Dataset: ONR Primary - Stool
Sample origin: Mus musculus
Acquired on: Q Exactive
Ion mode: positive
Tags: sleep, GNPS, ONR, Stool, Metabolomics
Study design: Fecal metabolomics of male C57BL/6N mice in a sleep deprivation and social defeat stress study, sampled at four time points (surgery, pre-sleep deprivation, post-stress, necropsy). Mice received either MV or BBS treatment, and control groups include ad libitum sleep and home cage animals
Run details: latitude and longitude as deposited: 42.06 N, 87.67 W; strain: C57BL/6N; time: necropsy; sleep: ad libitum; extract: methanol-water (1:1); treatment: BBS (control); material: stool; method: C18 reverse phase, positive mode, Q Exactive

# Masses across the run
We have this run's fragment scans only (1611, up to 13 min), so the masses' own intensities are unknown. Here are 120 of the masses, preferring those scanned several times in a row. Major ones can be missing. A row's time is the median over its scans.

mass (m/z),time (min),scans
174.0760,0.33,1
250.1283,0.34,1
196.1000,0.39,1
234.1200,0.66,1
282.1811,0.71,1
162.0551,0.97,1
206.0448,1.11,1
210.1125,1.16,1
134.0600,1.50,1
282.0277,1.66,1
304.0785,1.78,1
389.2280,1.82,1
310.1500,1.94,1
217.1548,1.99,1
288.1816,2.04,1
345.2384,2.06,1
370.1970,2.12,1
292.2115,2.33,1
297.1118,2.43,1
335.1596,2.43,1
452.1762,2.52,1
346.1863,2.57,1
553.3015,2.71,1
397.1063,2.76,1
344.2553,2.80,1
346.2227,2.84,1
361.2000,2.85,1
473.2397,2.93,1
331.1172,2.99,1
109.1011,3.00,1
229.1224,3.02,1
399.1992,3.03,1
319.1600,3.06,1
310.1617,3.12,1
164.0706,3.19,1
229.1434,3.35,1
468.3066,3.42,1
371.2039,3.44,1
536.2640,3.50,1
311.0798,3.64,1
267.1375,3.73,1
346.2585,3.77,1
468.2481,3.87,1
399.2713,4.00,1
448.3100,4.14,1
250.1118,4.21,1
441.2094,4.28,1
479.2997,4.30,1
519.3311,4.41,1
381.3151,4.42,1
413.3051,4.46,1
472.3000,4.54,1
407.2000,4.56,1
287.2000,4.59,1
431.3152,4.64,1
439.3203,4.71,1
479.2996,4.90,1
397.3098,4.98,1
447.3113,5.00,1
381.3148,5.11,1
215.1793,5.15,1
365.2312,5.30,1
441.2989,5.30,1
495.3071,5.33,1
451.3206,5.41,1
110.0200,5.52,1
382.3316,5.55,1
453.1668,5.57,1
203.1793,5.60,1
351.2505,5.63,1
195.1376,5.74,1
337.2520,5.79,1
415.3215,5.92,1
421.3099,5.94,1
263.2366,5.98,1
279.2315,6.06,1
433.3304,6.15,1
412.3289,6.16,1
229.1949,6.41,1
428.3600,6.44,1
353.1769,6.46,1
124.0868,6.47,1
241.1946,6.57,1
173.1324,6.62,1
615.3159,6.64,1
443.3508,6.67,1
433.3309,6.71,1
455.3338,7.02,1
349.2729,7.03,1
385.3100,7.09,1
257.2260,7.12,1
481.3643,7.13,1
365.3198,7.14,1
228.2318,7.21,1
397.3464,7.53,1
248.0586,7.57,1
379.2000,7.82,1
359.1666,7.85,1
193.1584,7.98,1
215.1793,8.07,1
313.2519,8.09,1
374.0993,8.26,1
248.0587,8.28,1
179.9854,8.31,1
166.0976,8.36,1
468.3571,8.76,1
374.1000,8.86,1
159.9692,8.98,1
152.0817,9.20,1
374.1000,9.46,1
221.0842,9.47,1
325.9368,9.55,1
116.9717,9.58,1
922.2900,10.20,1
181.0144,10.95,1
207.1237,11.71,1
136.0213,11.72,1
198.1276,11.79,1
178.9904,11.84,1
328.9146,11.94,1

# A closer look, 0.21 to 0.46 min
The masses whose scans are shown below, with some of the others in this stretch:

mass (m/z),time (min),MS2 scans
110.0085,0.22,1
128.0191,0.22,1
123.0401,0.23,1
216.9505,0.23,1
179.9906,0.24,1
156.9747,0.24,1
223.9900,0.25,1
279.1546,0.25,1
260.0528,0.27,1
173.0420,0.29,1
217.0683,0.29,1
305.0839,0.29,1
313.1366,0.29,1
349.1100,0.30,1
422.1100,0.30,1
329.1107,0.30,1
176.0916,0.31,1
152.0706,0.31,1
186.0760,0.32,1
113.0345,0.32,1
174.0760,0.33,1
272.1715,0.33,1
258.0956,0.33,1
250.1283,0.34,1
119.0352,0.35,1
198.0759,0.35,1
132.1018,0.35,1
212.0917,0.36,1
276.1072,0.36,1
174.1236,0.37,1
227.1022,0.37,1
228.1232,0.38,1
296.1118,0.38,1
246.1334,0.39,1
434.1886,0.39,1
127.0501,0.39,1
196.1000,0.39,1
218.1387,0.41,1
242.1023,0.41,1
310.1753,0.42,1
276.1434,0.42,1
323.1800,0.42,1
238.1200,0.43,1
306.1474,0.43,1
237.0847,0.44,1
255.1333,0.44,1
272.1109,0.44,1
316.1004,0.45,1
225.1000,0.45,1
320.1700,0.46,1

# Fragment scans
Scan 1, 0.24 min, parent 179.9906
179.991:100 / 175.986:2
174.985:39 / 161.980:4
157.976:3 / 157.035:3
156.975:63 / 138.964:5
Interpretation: Likely inorganic or metal-containing ion. Confidence 0.80.

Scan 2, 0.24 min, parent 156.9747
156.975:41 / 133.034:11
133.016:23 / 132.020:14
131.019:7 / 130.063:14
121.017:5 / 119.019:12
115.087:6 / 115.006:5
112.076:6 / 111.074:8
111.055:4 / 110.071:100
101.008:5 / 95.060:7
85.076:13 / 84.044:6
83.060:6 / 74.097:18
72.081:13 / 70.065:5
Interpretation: No confident match or formula.

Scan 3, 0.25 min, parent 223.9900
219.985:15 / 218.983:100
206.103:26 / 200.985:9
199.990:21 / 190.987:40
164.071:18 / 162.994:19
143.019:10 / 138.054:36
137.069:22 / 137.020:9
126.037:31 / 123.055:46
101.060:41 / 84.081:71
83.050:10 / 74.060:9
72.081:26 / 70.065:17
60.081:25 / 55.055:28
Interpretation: No annotation.

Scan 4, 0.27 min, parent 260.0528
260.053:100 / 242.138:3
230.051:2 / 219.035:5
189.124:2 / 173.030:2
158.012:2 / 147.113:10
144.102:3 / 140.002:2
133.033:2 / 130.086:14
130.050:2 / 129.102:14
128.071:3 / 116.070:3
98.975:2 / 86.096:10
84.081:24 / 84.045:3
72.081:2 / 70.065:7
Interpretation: Likely formula C8H15NO6 ([M+K]+, ion C8H15KNO6+). This ion alone may not settle the call. Confidence 0.79.
Peaks:
- 260.053 C8H15KNO6+ precursor
- 130.086 C6H12NO2+
- 130.050 C5H8NO3+
- 128.071 C6H10NO2+
- 116.070 C5H10NO2+
- 86.096 C5H12N+
- 84.081 C5H10N+
- 84.045 C4H6NO+
- 72.081 C4H10N+
- 70.065 C4H8N+

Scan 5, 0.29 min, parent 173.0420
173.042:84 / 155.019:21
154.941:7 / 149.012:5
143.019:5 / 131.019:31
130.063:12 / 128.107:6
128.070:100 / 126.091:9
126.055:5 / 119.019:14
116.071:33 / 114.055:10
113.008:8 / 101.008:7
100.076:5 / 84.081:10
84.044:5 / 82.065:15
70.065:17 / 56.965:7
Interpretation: No annotation.

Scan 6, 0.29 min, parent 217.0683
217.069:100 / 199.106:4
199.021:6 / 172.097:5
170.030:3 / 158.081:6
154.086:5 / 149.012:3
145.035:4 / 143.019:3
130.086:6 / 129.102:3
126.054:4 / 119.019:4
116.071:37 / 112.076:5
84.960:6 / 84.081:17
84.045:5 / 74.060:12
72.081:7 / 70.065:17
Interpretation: By mass alone: 112.076 C6H10NO+, 84.045 C4H6NO+, 74.060 C3H8NO+, 70.065 C4H8N+.

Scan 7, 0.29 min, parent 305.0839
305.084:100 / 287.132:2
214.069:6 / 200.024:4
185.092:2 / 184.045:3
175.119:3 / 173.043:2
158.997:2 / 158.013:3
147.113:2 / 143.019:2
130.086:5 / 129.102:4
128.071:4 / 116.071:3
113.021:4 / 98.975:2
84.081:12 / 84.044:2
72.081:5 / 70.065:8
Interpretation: Neutral losses: C5H8O4 to 173.043. By mass alone: 130.086 C6H12NO2+, 116.071 C5H10NO2+, 84.081 C5H10N+, 84.044 C4H6NO+, 72.081 C4H10N+, 70.065 C4H8N+.

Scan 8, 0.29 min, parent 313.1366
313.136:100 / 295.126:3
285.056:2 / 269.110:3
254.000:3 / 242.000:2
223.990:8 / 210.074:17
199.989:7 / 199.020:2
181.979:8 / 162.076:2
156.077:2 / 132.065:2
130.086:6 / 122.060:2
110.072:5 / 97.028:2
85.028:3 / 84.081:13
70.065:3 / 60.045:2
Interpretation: Tentative composition C12H22N2NaO6+. This ion alone may not settle the call. Confidence 0.73.
Peaks:
- 313.136 C12H22N2NaO6+ precursor
- 295.126 C12H20N2NaO5+
- 269.110 C10H18N2NaO5+
- 210.074 C8H13NNaO4+
- 162.076 C6H12NO4+
- 132.065 C5H10NO3+
- 130.086 C6H12NO2+
- 122.060 C7H8NO+
- 97.028 C5H5O2+
- 85.028 C4H5O2+
- 84.081 C5H10N+
- 70.065 C4H8N+
- 60.045 C2H6NO+

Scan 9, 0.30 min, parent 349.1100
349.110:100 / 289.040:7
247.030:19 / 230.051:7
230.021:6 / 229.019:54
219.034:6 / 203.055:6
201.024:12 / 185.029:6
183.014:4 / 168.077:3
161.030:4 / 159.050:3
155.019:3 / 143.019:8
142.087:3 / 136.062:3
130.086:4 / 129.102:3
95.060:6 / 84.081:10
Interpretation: By mass alone: 142.087 C7H12NO2+, 129.102 C6H13N2O+, 95.060 C5H7N2+, 84.081 C5H10N+.

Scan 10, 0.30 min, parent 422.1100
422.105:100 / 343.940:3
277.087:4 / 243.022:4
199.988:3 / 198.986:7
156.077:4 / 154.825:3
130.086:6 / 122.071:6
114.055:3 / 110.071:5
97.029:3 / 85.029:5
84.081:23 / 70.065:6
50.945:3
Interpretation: Candidate ion formulas, none certain: C18H21N3O7P+ 0.16. By mass alone: 130.086 C6H12NO2+, 122.071 C6H8N3+, 114.055 C5H8NO2+, 110.071 C5H8N3+, 97.029 C5H5O2+, 85.029 C4H5O2+, 84.081 C5H10N+, 70.065 C4H8N+.

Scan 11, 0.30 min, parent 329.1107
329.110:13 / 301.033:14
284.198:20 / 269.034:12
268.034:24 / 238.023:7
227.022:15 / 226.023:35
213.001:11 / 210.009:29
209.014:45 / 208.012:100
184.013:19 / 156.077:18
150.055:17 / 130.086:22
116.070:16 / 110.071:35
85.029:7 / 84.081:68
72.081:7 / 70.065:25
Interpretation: By mass alone: 130.086 C6H12NO2+, 116.070 C5H10NO2+, 110.071 C5H8N3+, 85.029 C4H5O2+, 84.081 C5H10N+, 72.081 C4H10N+, 70.065 C4H8N+.

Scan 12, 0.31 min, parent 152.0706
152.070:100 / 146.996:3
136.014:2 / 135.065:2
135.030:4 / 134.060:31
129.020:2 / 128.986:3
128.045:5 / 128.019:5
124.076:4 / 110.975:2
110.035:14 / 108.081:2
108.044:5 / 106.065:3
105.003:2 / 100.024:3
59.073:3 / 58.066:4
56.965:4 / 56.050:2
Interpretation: Tentative composition C8H10NO2+. May be an in-source fragment. Confidence 0.80.
Peaks:
- 152.070 C8H10NO2+ precursor
- 134.060 C8H8NO+
- 124.076 C7H10NO+
- 108.081 C7H10N+
- 108.044 C6H6NO+
- 106.065 C7H8N+
- 56.050 C3H6N+

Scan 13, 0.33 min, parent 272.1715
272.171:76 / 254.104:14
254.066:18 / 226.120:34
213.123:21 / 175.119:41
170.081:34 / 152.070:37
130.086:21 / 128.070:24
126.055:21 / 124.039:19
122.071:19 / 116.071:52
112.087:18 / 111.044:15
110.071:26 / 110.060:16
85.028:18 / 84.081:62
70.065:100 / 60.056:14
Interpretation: Likely formula C11H21N5O3 ([M+H]+, ion C11H22N5O3+). Confidence 0.97. Class: Carboxylic acids and derivatives.
Chance of each structure for C11H21N5O3 [M+H]+:
- NC(N)=NCCCC(N)C(=O)N1CCCC1C(=O)O, p=10%
- Prolylarginine, N=C(N)NCCCC(NC(=O)C1CCCN1)C(=O)O, p=4%
- something else, p=86%
Peaks:
- 272.171 C11H22N5O3+ precursor
- 213.123 C10H17N2O3+
- 175.119 C6H15N4O2+
- 170.081 C8H12NO3+
- 152.070 C8H10NO2+
- 130.086 C6H12NO2+
- 128.070 C6H10NO2+
- 126.055 C6H8NO2+
- 124.039 C6H6NO2+
- 122.071 C6H8N3+
- 116.071 C5H10NO2+
- 112.087 C5H10N3+
- 111.044 C6H7O2+
- 110.071 C5H8N3+
- 110.060 C6H8NO+
- 85.028 C4H5O2+
- 84.081 C5H10N+
- 70.065 C4H8N+

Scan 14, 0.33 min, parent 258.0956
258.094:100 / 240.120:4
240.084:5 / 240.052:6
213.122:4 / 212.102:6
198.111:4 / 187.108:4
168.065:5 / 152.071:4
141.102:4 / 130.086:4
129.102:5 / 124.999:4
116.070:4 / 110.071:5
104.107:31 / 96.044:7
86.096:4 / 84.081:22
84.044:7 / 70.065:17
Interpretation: Tentative composition C9H17NNaO6+. This ion alone may not settle the call. Confidence 0.84.
Peaks:
- 258.094 C9H17NNaO6+ precursor
- 240.084 C9H15NNaO5+
- 168.065 C8H10NO3+
- 152.071 C8H10NO2+
- 130.086 C6H12NO2+
- 116.070 C5H10NO2+
- 104.107 C5H14NO+
- 96.044 C5H6NO+
- 86.096 C5H12N+
- 84.081 C5H10N+
- 84.044 C4H6NO+
- 70.065 C4H8N+

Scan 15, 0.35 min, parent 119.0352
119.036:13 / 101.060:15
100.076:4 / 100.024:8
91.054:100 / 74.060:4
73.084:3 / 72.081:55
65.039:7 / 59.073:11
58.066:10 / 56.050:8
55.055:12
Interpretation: Composition C5H3N4+; not identified further. This ion alone may not settle the call.

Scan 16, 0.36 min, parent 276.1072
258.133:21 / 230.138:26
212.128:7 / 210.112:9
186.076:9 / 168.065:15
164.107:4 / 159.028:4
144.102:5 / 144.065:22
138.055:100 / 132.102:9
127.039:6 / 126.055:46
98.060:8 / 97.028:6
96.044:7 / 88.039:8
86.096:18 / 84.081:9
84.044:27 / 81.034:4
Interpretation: [M+H-H2O]+ of C11H19NO8; best candidate, uncertain: N-Acetylmuramic Acid, CC(=O)NC1C(O)OC(CO)C(O)C1OC(C)C(=O)O. Confidence 0.70. Class: Organooxygen compounds.
Chance of each structure:
- N-Acetylmuramic Acid, CC(=O)NC1C(O)OC(CO)C(O)C1OC(C)C(=O)O as [M+H-H2O]+, p=70%
- CC(O)=NC1C2OCC(O2)C(O)C1OC(C)C(=O)O as [M+H]+, p=17%
- something else, p=13%
Peaks:
- 186.076 C8H12NO4+
- 168.065 C8H10NO3+
- 164.107 C10H14NO+
- 144.102 C7H14NO2+
- 144.065 C6H10NO3+
- 138.055 C7H8NO2+
- 132.102 C6H14NO2+
- 127.039 C6H7O3+
- 126.055 C6H8NO2+
- 98.060 C5H8NO+
- 97.028 C5H5O2+
- 96.044 C5H6NO+
- 88.039 C3H6NO2+
- 86.096 C5H12N+
- 84.081 C5H10N+
- 84.044 C4H6NO+
- 81.034 C5H5O+

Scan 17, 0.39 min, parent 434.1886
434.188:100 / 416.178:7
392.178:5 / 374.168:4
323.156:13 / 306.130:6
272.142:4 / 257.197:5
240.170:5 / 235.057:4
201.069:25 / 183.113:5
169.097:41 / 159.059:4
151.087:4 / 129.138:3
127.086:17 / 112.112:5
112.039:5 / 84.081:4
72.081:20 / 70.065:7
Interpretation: Likely formula C17H31N5O4S2 ([M+H]+, ion C17H32N5O4S2+). Confidence 0.87.
Peaks:
- 434.188 C17H32N5O4S2+ precursor
- 416.178 C17H30N5O3S2+
- 392.178 C15H30N5O3S2+
- 374.168 C15H28N5O2S2+
- 323.156 C12H27N4O2S2+
- 306.130 C12H24N3O2S2+
- 272.142 C12H22N3O2S+
- 257.197 C12H25N4O2+
- 240.170 C12H22N3O2+
- 183.113 C9H15N2O2+
- 169.097 C8H13N2O2+
- 159.059 C6H11N2OS+
- 151.087 C8H11N2O+
- 129.138 C7H17N2+
- 127.086 C6H11N2O+
- 112.112 C7H14N+
- 112.039 C5H6NO2+
- 84.081 C5H10N+
- 72.081 C4H10N+
- 70.065 C4H8N+

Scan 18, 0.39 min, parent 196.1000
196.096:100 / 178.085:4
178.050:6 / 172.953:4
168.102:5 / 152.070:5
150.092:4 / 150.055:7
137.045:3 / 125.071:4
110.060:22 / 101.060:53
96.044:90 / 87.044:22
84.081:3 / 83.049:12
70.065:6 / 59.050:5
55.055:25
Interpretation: Candidate ion formulas, none certain: C7H18NO3S+ 0.90. Top candidate: [M+H]+ of C7H17NO3S. If C7H18NO3S+: fragment formulas: 110.060 C6H8NO+, 101.060 C5H9O2+, 96.044 C5H6NO+, 87.044 C4H7O2+, 83.049 C5H7O+, 70.065 C4H8N+, 59.050 C3H7O+, 55.055 C4H7+.

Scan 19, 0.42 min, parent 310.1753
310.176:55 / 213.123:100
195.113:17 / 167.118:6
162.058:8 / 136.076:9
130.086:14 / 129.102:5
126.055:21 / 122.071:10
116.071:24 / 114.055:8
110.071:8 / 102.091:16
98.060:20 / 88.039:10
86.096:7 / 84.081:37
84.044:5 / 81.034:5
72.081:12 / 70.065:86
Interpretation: [M+H]+ of C15H23N3O4; probably Pro-Pro-Pro, O=C(O)C1CCCN1C(=O)C1CCCN1C(=O)C1CCCN1 or a near isomer. Confidence 0.76.
Peaks:
- 310.176 C15H24N3O4+ precursor
- 213.123 C10H17N2O3+
- 195.113 C10H15N2O2+
- 167.118 C9H15N2O+
- 136.076 C8H10NO+
- 130.086 C6H12NO2+
- 129.102 C6H13N2O+
- 126.055 C6H8NO2+
- 122.071 C6H8N3+
- 116.071 C5H10NO2+
- 114.055 C5H8NO2+
- 110.071 C5H8N3+
- 102.091 C5H12NO+
- 98.060 C5H8NO+
- 88.039 C3H6NO2+
- 86.096 C5H12N+
- 84.081 C5H10N+
- 84.044 C4H6NO+
- 81.034 C5H5O+
- 72.081 C4H10N+
- 70.065 C4H8N+

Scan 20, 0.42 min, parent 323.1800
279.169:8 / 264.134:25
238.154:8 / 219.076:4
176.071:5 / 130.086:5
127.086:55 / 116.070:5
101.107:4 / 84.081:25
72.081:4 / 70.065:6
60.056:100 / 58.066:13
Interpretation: By mass alone: 127.086 C6H11N2O+, 84.081 C5H10N+, 70.065 C4H8N+, 58.066 C3H8N+.

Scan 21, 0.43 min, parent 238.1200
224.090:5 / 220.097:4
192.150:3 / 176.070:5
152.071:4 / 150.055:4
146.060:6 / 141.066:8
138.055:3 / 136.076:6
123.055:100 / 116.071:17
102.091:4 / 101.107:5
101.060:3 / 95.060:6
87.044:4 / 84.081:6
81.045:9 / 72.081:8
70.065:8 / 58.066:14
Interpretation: By mass alone: 141.066 C6H9N2O2+, 136.076 C8H10NO+, 123.055 C6H7N2O+, 116.071 C5H10NO2+, 95.060 C5H7N2+, 84.081 C5H10N+, 81.045 C4H5N2+, 72.081 C4H10N+, 70.065 C4H8N+, 58.066 C3H8N+.

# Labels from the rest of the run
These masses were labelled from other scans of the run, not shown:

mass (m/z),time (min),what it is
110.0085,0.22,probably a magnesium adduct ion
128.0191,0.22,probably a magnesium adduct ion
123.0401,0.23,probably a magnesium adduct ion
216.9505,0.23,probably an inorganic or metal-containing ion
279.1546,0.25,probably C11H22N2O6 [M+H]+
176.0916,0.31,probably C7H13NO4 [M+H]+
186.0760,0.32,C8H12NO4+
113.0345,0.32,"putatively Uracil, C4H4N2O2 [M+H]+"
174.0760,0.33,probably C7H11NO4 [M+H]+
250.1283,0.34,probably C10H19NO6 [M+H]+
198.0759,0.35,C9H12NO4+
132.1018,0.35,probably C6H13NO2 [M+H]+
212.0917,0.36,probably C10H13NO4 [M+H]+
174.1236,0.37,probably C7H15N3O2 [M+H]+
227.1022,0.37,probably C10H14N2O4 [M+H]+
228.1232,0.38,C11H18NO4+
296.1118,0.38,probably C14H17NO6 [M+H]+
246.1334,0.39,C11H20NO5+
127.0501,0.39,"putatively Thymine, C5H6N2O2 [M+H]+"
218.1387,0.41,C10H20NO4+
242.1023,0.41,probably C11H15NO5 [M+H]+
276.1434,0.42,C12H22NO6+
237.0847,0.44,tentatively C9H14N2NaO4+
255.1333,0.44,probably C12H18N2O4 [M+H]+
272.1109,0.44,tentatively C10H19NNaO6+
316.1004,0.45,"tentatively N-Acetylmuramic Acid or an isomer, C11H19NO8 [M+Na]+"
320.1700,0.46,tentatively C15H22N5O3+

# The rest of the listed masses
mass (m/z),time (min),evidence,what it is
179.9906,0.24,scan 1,probably an inorganic or metal-containing ion
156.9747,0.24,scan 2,unknown
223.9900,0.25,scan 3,unknown
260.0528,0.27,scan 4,probably C8H15NO6 [M+K]+
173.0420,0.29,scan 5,unknown
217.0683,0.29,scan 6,unknown
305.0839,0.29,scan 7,unknown
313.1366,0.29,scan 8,tentatively C12H22N2NaO6+
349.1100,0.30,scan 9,unknown
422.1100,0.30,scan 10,unknown
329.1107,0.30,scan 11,unknown
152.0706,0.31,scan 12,tentatively C8H10NO2+
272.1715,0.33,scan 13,probably C11H21N5O3 [M+H]+
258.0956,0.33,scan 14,tentatively C9H17NNaO6+
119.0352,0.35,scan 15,probably C5H3N4+
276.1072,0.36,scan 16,"tentatively N-Acetylmuramic Acid, C11H19NO8 [M+H-H2O]+"
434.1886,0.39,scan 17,probably C17H31N5O4S2 [M+H]+
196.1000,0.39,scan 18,unknown
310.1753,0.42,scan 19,"likely Pro-Pro-Pro or an isomer, C15H23N3O4 [M+H]+"
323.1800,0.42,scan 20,unknown
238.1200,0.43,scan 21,unknown
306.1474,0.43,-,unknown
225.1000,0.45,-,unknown